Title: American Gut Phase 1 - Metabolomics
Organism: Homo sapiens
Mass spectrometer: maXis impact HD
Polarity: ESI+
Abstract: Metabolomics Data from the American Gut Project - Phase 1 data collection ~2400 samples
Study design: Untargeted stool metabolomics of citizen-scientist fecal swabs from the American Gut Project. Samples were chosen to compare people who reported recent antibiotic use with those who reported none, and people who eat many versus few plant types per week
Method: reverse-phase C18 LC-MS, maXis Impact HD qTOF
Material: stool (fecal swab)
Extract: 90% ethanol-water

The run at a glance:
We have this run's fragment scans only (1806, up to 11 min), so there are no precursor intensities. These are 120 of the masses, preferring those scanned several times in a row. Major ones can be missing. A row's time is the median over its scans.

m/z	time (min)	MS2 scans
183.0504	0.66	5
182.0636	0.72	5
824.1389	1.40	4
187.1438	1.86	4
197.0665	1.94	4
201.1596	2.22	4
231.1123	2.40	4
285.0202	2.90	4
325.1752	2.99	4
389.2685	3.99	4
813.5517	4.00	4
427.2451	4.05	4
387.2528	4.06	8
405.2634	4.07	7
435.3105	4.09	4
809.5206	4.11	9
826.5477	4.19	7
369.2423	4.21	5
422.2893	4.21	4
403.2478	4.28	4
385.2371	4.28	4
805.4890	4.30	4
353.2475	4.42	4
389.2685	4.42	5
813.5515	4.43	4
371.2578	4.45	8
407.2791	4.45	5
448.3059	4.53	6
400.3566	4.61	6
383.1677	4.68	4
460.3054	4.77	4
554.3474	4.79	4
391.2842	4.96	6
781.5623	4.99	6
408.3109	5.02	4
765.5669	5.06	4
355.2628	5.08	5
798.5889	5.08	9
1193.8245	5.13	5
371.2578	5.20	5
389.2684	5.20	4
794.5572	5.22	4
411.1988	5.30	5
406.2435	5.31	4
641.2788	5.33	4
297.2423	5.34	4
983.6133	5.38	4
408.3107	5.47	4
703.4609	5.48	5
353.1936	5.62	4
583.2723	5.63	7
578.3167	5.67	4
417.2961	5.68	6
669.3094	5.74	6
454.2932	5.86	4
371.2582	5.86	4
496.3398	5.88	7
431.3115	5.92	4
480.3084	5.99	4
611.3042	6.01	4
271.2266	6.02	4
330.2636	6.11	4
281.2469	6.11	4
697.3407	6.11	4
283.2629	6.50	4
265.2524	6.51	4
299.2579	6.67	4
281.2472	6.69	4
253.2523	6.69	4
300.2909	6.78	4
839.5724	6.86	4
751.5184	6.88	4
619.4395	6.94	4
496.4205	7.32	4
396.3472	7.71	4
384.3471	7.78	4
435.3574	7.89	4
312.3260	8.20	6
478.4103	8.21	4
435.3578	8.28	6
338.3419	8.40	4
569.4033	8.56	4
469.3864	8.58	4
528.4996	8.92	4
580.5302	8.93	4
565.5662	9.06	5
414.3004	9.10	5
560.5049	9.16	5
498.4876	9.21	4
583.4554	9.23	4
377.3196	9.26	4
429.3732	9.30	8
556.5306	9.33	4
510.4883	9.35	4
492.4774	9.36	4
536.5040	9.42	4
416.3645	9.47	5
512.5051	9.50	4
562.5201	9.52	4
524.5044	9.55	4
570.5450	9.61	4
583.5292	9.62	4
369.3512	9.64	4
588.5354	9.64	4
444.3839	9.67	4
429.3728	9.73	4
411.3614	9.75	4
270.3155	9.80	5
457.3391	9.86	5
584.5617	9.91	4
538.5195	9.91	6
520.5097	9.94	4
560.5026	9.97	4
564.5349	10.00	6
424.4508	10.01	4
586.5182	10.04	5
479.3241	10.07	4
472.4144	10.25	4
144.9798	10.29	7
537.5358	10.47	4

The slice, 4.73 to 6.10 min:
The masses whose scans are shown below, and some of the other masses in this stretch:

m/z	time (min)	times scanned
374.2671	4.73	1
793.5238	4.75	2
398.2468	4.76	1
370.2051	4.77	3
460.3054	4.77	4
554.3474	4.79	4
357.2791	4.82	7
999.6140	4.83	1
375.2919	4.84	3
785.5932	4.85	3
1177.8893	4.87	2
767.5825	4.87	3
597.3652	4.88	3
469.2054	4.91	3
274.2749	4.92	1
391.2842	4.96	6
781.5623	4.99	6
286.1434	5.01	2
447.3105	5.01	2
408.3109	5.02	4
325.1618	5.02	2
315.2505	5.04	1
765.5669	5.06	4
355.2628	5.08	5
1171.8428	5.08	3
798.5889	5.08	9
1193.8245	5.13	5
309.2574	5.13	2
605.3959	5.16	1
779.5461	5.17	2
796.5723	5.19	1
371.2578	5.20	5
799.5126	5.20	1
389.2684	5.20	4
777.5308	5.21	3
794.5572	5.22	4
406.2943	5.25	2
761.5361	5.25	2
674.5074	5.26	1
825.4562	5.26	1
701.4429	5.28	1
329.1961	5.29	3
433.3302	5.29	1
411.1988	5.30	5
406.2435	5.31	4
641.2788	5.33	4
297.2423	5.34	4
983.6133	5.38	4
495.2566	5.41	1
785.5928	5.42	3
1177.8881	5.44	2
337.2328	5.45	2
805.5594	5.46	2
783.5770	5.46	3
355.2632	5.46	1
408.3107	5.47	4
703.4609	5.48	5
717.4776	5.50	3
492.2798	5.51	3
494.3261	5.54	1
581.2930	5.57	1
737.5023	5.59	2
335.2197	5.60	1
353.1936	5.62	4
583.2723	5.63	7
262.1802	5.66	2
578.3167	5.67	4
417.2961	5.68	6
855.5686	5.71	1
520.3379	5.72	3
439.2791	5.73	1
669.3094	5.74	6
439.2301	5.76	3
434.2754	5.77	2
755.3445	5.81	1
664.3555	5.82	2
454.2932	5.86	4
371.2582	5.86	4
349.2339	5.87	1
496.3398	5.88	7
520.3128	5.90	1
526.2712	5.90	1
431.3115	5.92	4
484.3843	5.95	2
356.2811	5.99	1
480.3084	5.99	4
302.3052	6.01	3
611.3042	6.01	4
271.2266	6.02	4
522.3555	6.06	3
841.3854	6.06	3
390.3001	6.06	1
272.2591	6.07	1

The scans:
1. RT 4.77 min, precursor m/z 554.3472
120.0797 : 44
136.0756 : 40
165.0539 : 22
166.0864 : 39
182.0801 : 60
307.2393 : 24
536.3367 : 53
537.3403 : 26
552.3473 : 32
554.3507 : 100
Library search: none. Formula: undetermined. Small ions: 136.0756 C8H10NO+, 120.0797 C8H10N+. Commonly read as 136.0756 (tyrosine immonium), 120.0797 (phenylalanine immonium), though other structures fit.

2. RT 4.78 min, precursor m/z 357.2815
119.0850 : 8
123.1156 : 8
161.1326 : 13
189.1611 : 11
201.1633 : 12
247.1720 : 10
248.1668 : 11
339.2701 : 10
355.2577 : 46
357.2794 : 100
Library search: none. Formula: undetermined. Mass differences fit H2O to 339.2701. Small ions: 119.0850 C9H11+.

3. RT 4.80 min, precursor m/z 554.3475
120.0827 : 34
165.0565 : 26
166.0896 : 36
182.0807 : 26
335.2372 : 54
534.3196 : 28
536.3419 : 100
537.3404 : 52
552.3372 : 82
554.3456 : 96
The ion is C33H48NO6+. This scan alone may not settle the call.

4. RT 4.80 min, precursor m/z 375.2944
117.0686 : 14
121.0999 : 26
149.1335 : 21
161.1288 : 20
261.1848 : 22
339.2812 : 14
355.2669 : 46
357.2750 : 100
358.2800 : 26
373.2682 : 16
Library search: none. Formula: undetermined.

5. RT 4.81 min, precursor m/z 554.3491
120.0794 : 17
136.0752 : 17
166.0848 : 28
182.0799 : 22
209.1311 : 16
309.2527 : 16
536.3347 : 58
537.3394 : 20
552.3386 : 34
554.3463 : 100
The ion is C33H48NO6+. This scan alone may not settle the call.

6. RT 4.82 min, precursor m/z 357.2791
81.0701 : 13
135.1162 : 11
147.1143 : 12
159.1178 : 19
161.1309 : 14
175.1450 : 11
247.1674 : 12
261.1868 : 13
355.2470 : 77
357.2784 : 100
Ion formula probably C24H37O2+.

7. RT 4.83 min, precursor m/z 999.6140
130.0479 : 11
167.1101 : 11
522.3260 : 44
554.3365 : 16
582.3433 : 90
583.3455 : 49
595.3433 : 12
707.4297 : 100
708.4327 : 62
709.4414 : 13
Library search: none. Formula: undetermined.

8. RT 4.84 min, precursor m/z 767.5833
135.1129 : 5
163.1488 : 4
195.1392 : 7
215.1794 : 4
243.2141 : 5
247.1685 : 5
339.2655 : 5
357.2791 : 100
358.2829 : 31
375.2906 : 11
Ion formula probably C48H79O7+. Another ion of the same compound would help confirm this.

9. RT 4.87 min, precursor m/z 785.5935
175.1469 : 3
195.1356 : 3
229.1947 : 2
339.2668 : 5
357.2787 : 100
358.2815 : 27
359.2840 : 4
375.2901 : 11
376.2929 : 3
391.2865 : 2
The ion is C48H81O8+. This scan alone may not settle the call.
Annotated peaks:
  357.2787 C24H37O2+
  339.2668 C24H35O+

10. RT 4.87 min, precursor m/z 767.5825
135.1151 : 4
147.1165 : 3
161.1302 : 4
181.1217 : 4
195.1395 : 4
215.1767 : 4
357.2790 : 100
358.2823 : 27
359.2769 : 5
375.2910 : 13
Ion formula probably C48H79O7+. Another ion of the same compound would help confirm this.
Annotated peaks:
  359.2769 C20H39O5+
  357.2790 C24H37O2+

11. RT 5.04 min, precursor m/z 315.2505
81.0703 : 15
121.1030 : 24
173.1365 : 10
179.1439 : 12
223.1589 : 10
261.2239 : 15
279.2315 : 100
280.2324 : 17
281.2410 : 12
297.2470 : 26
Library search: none. Formula: undetermined. Small ions: 81.0703 C6H9+.

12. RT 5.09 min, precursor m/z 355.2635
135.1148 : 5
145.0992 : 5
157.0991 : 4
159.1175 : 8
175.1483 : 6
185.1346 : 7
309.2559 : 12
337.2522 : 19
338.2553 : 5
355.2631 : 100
The ion is C24H35O2+. This scan alone may not settle the call.

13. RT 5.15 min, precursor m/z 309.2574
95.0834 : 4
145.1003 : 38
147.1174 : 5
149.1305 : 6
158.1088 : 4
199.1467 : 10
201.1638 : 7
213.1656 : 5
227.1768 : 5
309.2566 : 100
Ion formula probably C23H33+. Possibly formed in the source.
Annotated peaks:
  309.2566 precursor
  201.1638 C15H21+
  199.1467 C15H19+
  158.1088 C12H14+•
  145.1003 C11H13+

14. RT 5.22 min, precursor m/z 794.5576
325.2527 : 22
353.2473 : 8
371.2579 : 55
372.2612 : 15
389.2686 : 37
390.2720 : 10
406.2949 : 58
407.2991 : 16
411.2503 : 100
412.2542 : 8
Ion formula probably C48H76NO8+. Another ion of the same compound would help confirm this.
Annotated peaks:
  411.2503 C26H35O4+
  406.2949 C24H40NO4+
  389.2686 C24H37O4+
  371.2579 C24H35O3+
  353.2473 C24H33O2+
  325.2527 C23H33O+

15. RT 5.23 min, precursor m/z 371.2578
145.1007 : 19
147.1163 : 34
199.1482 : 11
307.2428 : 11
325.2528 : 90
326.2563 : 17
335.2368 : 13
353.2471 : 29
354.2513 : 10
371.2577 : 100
The ion is C24H35O3+.

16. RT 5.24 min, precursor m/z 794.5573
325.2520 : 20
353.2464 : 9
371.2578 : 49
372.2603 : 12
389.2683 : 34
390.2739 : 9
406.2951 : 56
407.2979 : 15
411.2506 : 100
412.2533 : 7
Ion formula probably C48H76NO8+. Another ion of the same compound would help confirm this.
Annotated peaks:
  411.2506 C26H35O4+
  406.2951 C24H40NO4+
  389.2683 C24H37O4+
  371.2578 C24H35O3+
  353.2464 C24H33O2+
  325.2520 C23H33O+

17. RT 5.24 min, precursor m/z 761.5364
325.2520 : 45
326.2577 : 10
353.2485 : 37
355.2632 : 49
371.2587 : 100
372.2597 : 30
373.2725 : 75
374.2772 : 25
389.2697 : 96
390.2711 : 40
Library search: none. Formula: undetermined.

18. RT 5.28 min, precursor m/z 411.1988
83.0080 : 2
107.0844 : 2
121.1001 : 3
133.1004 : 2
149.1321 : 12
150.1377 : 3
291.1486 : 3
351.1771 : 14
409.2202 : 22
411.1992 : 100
Ion C19H32NaO8+, likely [M+Na]+ of C19H32O8; structure open.

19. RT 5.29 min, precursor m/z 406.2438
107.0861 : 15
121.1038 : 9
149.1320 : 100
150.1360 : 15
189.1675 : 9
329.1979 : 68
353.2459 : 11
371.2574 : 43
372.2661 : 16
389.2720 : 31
Appears at about the same time as scan 18, and together they fit one molecule, C19H32O8, as [M+Na]+ there and [M+NH4]+ here. The ion is then C19H36NO8+.

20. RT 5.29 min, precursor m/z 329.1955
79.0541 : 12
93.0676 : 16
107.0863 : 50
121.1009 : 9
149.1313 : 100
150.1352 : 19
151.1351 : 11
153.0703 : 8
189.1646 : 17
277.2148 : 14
Ion formula probably C17H29O6+. This scan alone may not settle the call.

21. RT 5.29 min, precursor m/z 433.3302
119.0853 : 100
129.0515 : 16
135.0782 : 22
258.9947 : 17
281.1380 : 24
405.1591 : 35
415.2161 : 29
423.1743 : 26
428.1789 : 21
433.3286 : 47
Ion formula probably C27H45O4+. Some main peaks are unassigned, so the spectrum may be mixed.

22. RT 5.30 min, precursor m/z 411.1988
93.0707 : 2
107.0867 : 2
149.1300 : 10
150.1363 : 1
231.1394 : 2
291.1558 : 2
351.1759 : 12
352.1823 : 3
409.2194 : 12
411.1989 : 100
The ion is C19H32NaO8+. This scan alone may not settle the call.
Annotated peaks:
  411.1989 precursor
  351.1759 C17H28NaO6+
  291.1558 C15H24NaO4+

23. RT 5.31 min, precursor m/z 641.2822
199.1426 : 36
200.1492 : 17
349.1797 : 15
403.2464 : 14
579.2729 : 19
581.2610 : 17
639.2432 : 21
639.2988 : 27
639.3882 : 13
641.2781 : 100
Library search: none. Formula: undetermined. Mass differences fit C2H4O2 to 581.2610.

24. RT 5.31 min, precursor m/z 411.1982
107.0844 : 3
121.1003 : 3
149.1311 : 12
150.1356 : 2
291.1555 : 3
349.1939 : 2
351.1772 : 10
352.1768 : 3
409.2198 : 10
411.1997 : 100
Ion formula probably C19H32NaO8+. This scan alone may not settle the call.
Annotated peaks:
  411.1997 precursor
  351.1772 C17H28NaO6+
  291.1555 C15H24NaO4+
  149.1311 C11H17+
  121.1003 C9H13+
  107.0844 C8H11+

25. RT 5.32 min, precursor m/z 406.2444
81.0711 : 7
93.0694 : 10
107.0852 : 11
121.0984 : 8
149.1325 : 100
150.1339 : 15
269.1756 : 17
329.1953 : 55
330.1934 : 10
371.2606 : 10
Comes out with scan 18, and together they fit one molecule, C19H32O8, as [M+Na]+ there and [M+NH4]+ here. That would make the ion C19H36NO8+.
Annotated peaks:
  329.1953 C17H29O6+
  269.1756 C18H23NO+•
  149.1325 C11H17+
  107.0852 C8H11+
  93.0694 C7H9+
Candidates for C19H32O8 [M+NH4]+, with the chance of each:
  CCC=CCC1C(CC(=O)OC)CCC1OC1OC(CO)C(O)C(O)C1O 0.10
  CCC=CCC1CCCC(C(=O)OC)C1OC1OC(CO)C(O)C(O)C1O 0.04
  Rehmaionoside C, CC(=O)C=CC1(O)C(C)(C)CCCC1(C)OC1OC(CO)C(O)C(O)C1O 0.03
  other 0.83

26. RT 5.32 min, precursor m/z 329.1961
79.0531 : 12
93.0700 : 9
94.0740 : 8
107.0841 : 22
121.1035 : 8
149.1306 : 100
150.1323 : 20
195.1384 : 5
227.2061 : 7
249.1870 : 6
The ion is C17H29O6+. This scan alone may not settle the call. Some main peaks are unassigned, so the spectrum may be mixed.

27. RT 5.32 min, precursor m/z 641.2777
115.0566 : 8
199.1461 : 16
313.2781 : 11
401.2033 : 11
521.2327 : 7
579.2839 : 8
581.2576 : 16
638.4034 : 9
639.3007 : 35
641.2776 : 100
Ion formula probably C29H46NaO14+. This scan alone may not settle the call.

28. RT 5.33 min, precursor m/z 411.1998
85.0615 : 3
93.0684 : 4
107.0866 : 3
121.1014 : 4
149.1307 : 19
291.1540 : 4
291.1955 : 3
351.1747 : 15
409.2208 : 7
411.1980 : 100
The ion is C19H32NaO8+. This scan alone may not settle the call.

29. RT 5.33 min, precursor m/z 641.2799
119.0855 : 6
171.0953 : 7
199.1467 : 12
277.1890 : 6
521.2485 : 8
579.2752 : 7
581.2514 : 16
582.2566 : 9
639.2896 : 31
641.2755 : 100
Ion formula probably C29H46NaO14+. This scan alone may not settle the call.

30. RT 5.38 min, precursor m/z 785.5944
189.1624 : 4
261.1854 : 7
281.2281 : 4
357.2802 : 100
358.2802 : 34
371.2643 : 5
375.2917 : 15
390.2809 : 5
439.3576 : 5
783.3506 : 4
The ion is C48H81O8+. This scan alone may not settle the call.

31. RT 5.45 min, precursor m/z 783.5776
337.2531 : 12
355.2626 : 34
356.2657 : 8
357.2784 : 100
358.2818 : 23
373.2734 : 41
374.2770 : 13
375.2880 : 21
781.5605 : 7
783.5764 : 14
[M+H]+ of C48H78O8; a weak lead is CC(CCC(=O)O)C1CCC2C3C(O)CC4CC(OC(=O)CCC(C)C5CCC6C7C(O)CC8CC(O)CCC8(C)C7CC(O)C56C)CCC4(C)C3CCC12C or something close to it.
Annotated peaks:
  783.5764 precursor
  375.2880 C24H39O3+
  373.2734 C24H37O3+
  357.2784 C24H37O2+
  355.2626 C24H35O2+
Candidates for C48H78O8 [M+H]+, with the chance of each:
  CC(CCC(=O)O)C1CCC2C3C(O)CC4CC(OC(=O)CCC(C)C5CCC6C7C(O)CC8CC(O)CCC8(C)C7CC(O)C56C)CCC4(C)C3CCC12C 0.38
  CC(CCC(=O)OC1CCC2(C)C(C1)CC(O)C1C2CC(O)C2(C)C(C(C)CCC(=O)O)CCC12)C1CCC2C3CCC4CC(O)CCC4(C)C3CC(O)C12C 0.10
  CC(CCC(=O)OC1CCC2(C)C(C1)CC(O)C1C2CC(O)C2(C)C(C(C)CCC(=O)O)CCC12)C1CCC2C3C(O)CC4CC(O)CCC4(C)C3CCC12C 0.07
  other 0.45

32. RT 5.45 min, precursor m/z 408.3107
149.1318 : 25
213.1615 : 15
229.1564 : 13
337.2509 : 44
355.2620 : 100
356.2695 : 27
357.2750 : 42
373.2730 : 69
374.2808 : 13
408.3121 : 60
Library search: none. Ranked ion formulas (unconfirmed): C24H42NO4+, score 0.69. Assuming C24H42NO4+: assigned ions: 373.2730 C24H37O3+, 355.2620 C24H35O2+, 337.2509 C24H33O+, 149.1318 C11H17+. Mass differences fit H2O + NH3 to 373.2730.

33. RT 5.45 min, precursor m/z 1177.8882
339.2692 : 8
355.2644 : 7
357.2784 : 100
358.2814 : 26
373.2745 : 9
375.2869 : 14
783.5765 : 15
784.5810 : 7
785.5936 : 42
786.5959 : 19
Ion formula probably C71H122N2O9P+. This scan alone may not settle the call.
Annotated peaks:
  375.2869 C24H39O3+
  357.2784 C24H37O2+

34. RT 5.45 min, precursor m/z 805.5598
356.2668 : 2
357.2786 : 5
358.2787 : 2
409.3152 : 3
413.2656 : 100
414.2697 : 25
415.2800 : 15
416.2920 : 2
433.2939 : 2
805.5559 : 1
Comes out with scan 31, and together they fit one molecule, C48H78O8, as [M+H]+ there and [M+Na]+ here. So this ion is probably C48H78NaO8+.
Annotated peaks:
  805.5559 precursor
  415.2800 C24H40NaO4+
  357.2786 C24H37O2+

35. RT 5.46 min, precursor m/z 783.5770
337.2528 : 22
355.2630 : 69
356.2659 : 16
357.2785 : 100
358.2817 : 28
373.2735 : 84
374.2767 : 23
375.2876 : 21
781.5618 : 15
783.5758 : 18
[M+H]+ of C48H78O8; a weak lead is CC(CCC(=O)O)C1CCC2C3C(O)CC4CC(OC(=O)CCC(C)C5CCC6C7C(O)CC8CC(O)CCC8(C)C7CC(O)C56C)CCC4(C)C3CCC12C or something close to it.
Annotated peaks:
  783.5758 precursor
  375.2876 C24H39O3+
  373.2735 C24H37O3+
  357.2785 C24H37O2+
  355.2630 C24H35O2+
Candidates for C48H78O8 [M+H]+, with the chance of each:
  CC(CCC(=O)O)C1CCC2C3C(O)CC4CC(OC(=O)CCC(C)C5CCC6C7C(O)CC8CC(O)CCC8(C)C7CC(O)C56C)CCC4(C)C3CCC12C 0.38
  CC(CCC(=O)OC1CCC2(C)C(C1)CC(O)C1C2CC(O)C2(C)C(C(C)CCC(=O)O)CCC12)C1CCC2C3CCC4CC(O)CCC4(C)C3CC(O)C12C 0.10
  CC(CCC(=O)OC1CCC2(C)C(C1)CC(O)C1C2CC(O)C2(C)C(C(C)CCC(=O)O)CCC12)C1CCC2C3C(O)CC4CC(O)CCC4(C)C3CCC12C 0.07
  other 0.45

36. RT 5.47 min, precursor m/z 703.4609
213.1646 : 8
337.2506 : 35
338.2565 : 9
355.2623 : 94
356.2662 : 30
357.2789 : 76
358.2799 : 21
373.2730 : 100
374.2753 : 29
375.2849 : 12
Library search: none. Formula: undetermined.

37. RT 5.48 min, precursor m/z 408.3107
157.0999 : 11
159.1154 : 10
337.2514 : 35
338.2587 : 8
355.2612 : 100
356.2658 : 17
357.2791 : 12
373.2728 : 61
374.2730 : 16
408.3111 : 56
[M+NH4]+ of C24H38O4; a weak lead is 7alpha-hydroxy-3-oxo-5beta-cholan-24-oate, CC(CCC(=O)O)C1CCC2C3C(O)CC4CC(=O)CCC4(C)C3CCC12C or something close to it. Likely class: Steroids and steroid derivatives.
Annotated peaks:
  408.3111 precursor
  373.2728 C24H37O3+
  355.2612 C24H35O2+
  337.2514 C24H33O+
  159.1154 C12H15+
  157.0999 C12H13+
Candidates for C24H38O4 [M+NH4]+, with the chance of each:
  7alpha-hydroxy-3-oxo-5beta-cholan-24-oate, CC(CCC(=O)O)C1CCC2C3C(O)CC4CC(=O)CCC4(C)C3CCC12C 0.39
  12alpha-hydroxy-3-oxo-5beta-cholan-24-oate, CC(CCC(=O)O)C1CCC2C3CCC4CC(=O)CCC4(C)C3CC(O)C12C 0.24
  3beta-Hydroxy-11-oxo-5beta-cholan-24-oic Acid, CC(CCC(=O)O)C1CCC2C3CCC4CC(O)CCC4(C)C3C(=O)CC12C 0.06
  CC(CCC(=O)O)C1CCC2C3CC(=O)C4CC(O)CCC4(C)C3CCC12C 0.05
  other 0.26

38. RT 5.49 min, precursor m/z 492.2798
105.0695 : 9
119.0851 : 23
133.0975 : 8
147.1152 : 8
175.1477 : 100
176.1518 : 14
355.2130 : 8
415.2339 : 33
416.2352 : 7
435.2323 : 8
Ion C23H42NO10+, likely [M+NH4]+ of C23H38O10; structure open. This scan alone may not settle the call.
Annotated peaks:
  175.1477 C13H19+
  147.1152 C11H15+
  119.0851 C9H11+
  105.0695 C8H9+

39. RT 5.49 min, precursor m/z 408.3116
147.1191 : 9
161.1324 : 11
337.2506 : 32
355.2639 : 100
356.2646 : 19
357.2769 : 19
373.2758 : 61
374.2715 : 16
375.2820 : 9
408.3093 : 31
The ion is C24H42NO4+. This scan alone may not settle the call.

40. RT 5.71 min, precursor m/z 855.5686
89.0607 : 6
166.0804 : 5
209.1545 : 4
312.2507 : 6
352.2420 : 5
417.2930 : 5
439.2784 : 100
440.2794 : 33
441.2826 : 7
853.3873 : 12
Ion C42H80N4NaO12+, likely [2M+Na]+ of C21H40N2O6; structure open. Another ion of the same compound would help confirm this.
Annotated peaks:
  352.2420 C15H34N3O6+

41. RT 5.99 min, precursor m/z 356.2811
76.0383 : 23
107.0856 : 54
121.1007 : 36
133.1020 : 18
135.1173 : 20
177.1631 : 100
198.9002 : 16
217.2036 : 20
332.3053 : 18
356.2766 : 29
Ion formula probably C20H38NO4+. This scan alone may not settle the call.

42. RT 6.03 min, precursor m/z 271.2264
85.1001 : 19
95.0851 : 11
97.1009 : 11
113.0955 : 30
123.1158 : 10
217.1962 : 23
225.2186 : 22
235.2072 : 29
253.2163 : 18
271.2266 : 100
Ion C16H31O3+, likely [M+H]+ of C16H30O3; structure open.
Annotated peaks:
  271.2266 precursor
  253.2163 C16H29O2+
  123.1158 C9H15+
  113.0955 C7H13O+
  97.1009 C7H13+
  95.0851 C7H11+
  85.1001 C6H13+
Candidates for C16H30O3 [M+H]+, with the chance of each:
  10-keto palmitic acid, CCCCCCC(=O)CCCCCCCCC(=O)O 0.27
  other 0.73

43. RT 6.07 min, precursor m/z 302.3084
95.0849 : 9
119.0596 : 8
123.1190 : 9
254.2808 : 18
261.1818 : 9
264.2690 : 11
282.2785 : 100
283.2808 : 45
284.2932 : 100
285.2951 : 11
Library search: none. Formula: undetermined. Small ions: 95.0849 C7H11+.

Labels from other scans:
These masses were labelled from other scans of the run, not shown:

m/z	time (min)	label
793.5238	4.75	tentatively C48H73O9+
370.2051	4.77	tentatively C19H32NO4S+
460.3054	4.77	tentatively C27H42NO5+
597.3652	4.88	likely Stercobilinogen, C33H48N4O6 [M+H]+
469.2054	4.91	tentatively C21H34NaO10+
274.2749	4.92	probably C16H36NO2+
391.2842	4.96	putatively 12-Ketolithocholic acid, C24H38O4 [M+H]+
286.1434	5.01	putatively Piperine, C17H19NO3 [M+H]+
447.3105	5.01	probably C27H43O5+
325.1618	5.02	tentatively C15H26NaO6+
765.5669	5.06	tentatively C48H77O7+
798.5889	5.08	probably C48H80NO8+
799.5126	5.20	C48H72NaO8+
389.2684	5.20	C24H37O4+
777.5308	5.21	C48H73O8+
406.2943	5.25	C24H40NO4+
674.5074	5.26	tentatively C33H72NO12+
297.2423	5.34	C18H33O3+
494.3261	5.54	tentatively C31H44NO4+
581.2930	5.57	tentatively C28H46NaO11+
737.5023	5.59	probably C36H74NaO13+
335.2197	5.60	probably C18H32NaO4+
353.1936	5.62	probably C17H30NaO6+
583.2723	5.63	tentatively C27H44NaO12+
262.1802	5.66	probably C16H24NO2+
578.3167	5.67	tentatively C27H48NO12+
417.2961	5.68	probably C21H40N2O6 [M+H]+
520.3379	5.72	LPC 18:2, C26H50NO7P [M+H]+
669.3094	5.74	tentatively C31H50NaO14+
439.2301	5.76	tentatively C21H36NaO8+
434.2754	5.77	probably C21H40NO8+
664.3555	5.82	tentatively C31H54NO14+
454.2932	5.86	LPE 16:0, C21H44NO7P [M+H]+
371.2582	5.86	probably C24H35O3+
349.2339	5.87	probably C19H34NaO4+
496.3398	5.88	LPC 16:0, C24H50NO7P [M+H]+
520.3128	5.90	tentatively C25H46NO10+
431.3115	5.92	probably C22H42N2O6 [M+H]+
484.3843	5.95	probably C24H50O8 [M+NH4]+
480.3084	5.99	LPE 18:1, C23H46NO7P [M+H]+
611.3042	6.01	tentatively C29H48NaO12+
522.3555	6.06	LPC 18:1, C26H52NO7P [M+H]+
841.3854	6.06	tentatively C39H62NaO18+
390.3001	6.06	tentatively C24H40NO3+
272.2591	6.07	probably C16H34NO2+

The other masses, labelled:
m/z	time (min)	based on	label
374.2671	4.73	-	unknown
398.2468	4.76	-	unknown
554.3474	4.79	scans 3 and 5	probably C33H48NO6+
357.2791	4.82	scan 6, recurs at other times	tentatively C24H37O2+ (perhaps background, or a peak's tail)
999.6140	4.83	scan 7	unknown
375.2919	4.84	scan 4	unknown
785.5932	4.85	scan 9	probably C48H81O8+
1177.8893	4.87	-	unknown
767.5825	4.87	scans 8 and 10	tentatively C48H79O7+
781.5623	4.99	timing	probably [2M+H]+ of the molecule that gives 391.2842 (putatively 12-Ketolithocholic acid)
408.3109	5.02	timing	probably [M+NH4]+ of the molecule that gives 391.2842 (putatively 12-Ketolithocholic acid)
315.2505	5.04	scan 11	unknown
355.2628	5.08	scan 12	probably C24H35O2+
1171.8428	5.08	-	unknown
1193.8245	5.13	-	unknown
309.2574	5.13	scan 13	tentatively C23H33+
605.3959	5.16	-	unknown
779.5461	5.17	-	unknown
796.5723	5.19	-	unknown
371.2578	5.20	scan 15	probably C24H35O3+
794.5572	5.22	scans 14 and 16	tentatively C48H76NO8+
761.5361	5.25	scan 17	unknown
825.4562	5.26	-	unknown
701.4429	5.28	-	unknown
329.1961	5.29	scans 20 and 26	tentatively C17H29O6+
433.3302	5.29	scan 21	tentatively C27H45O4+ (the spectrum may be mixed)
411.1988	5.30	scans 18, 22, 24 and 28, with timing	probably [M+Na]+ of the molecule that gives 406.2435 (C19H32O8)
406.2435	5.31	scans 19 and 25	probably C19H32O8 [M+NH4]+
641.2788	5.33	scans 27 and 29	tentatively C29H46NaO14+
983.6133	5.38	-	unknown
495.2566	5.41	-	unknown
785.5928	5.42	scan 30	probably C48H81O8+
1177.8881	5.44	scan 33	tentatively C71H122N2O9P+
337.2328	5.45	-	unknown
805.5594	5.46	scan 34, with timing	probably [M+Na]+ of the molecule that gives 783.5770 (C48H78O8)
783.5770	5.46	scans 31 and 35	tentatively CC(CCC(=O)O)C1CCC2C3C(O)CC4CC(OC(=O)CCC(C)C5CCC6C7C(O)CC8CC(O)CCC8(C)C7CC(O)C56C)CCC4(C)C3CCC12C or an isomer, C48H78O8 [M+H]+
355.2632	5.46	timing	probably [M+H-2H2O]+ of the molecule that gives 408.3107 (tentatively 7alpha-hydroxy-3-oxo-5beta-cholan-24-oate or an isomer)
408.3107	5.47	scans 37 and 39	tentatively 7alpha-hydroxy-3-oxo-5beta-cholan-24-oate or an isomer, C24H38O4 [M+NH4]+
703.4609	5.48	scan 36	unknown
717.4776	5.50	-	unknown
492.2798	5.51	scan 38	probably C23H38O10 [M+NH4]+
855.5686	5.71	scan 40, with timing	probably [2M+Na]+ of the molecule that gives 417.2961 (C21H40N2O6)
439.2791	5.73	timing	probably [M+Na]+ of the molecule that gives 417.2961 (C21H40N2O6)
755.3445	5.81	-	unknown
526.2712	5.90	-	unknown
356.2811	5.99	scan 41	tentatively C20H38NO4+
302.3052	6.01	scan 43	unknown
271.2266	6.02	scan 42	probably C16H30O3 [M+H]+

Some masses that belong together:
- At 4.96 min, 3 masses probably come from one molecule, putatively 12-Ketolithocholic acid (C24H38O4): 391.2842 [M+H]+, 408.3109 [M+NH4]+ and 781.5623 [2M+H]+.
- At 5.31 min, 2 masses probably come from one molecule, C19H32O8: 406.2435 [M+NH4]+ and 411.1988 [M+Na]+.
- At 5.46 min, 2 masses probably come from one molecule, tentatively CC(CCC(=O)O)C1CCC2C3C(O)CC4CC(OC(=O)CCC(C)C5CCC6C7C(O)CC8CC(O)CCC8(C)C7CC(O)C56C)CCC4(C)C3CCC12C or an isomer (C48H78O8): 783.5770 [M+H]+ and 805.5594 [M+Na]+.
- At 5.47 min, 2 masses probably come from one molecule, tentatively 7alpha-hydroxy-3-oxo-5beta-cholan-24-oate or an isomer (C24H38O4): 408.3107 [M+NH4]+ and 355.2632 [M+H-2H2O]+.
- At 5.68 min, 3 masses probably come from one molecule, C21H40N2O6: 417.2961 [M+H]+, 439.2791 [M+Na]+ and 855.5686 [2M+Na]+.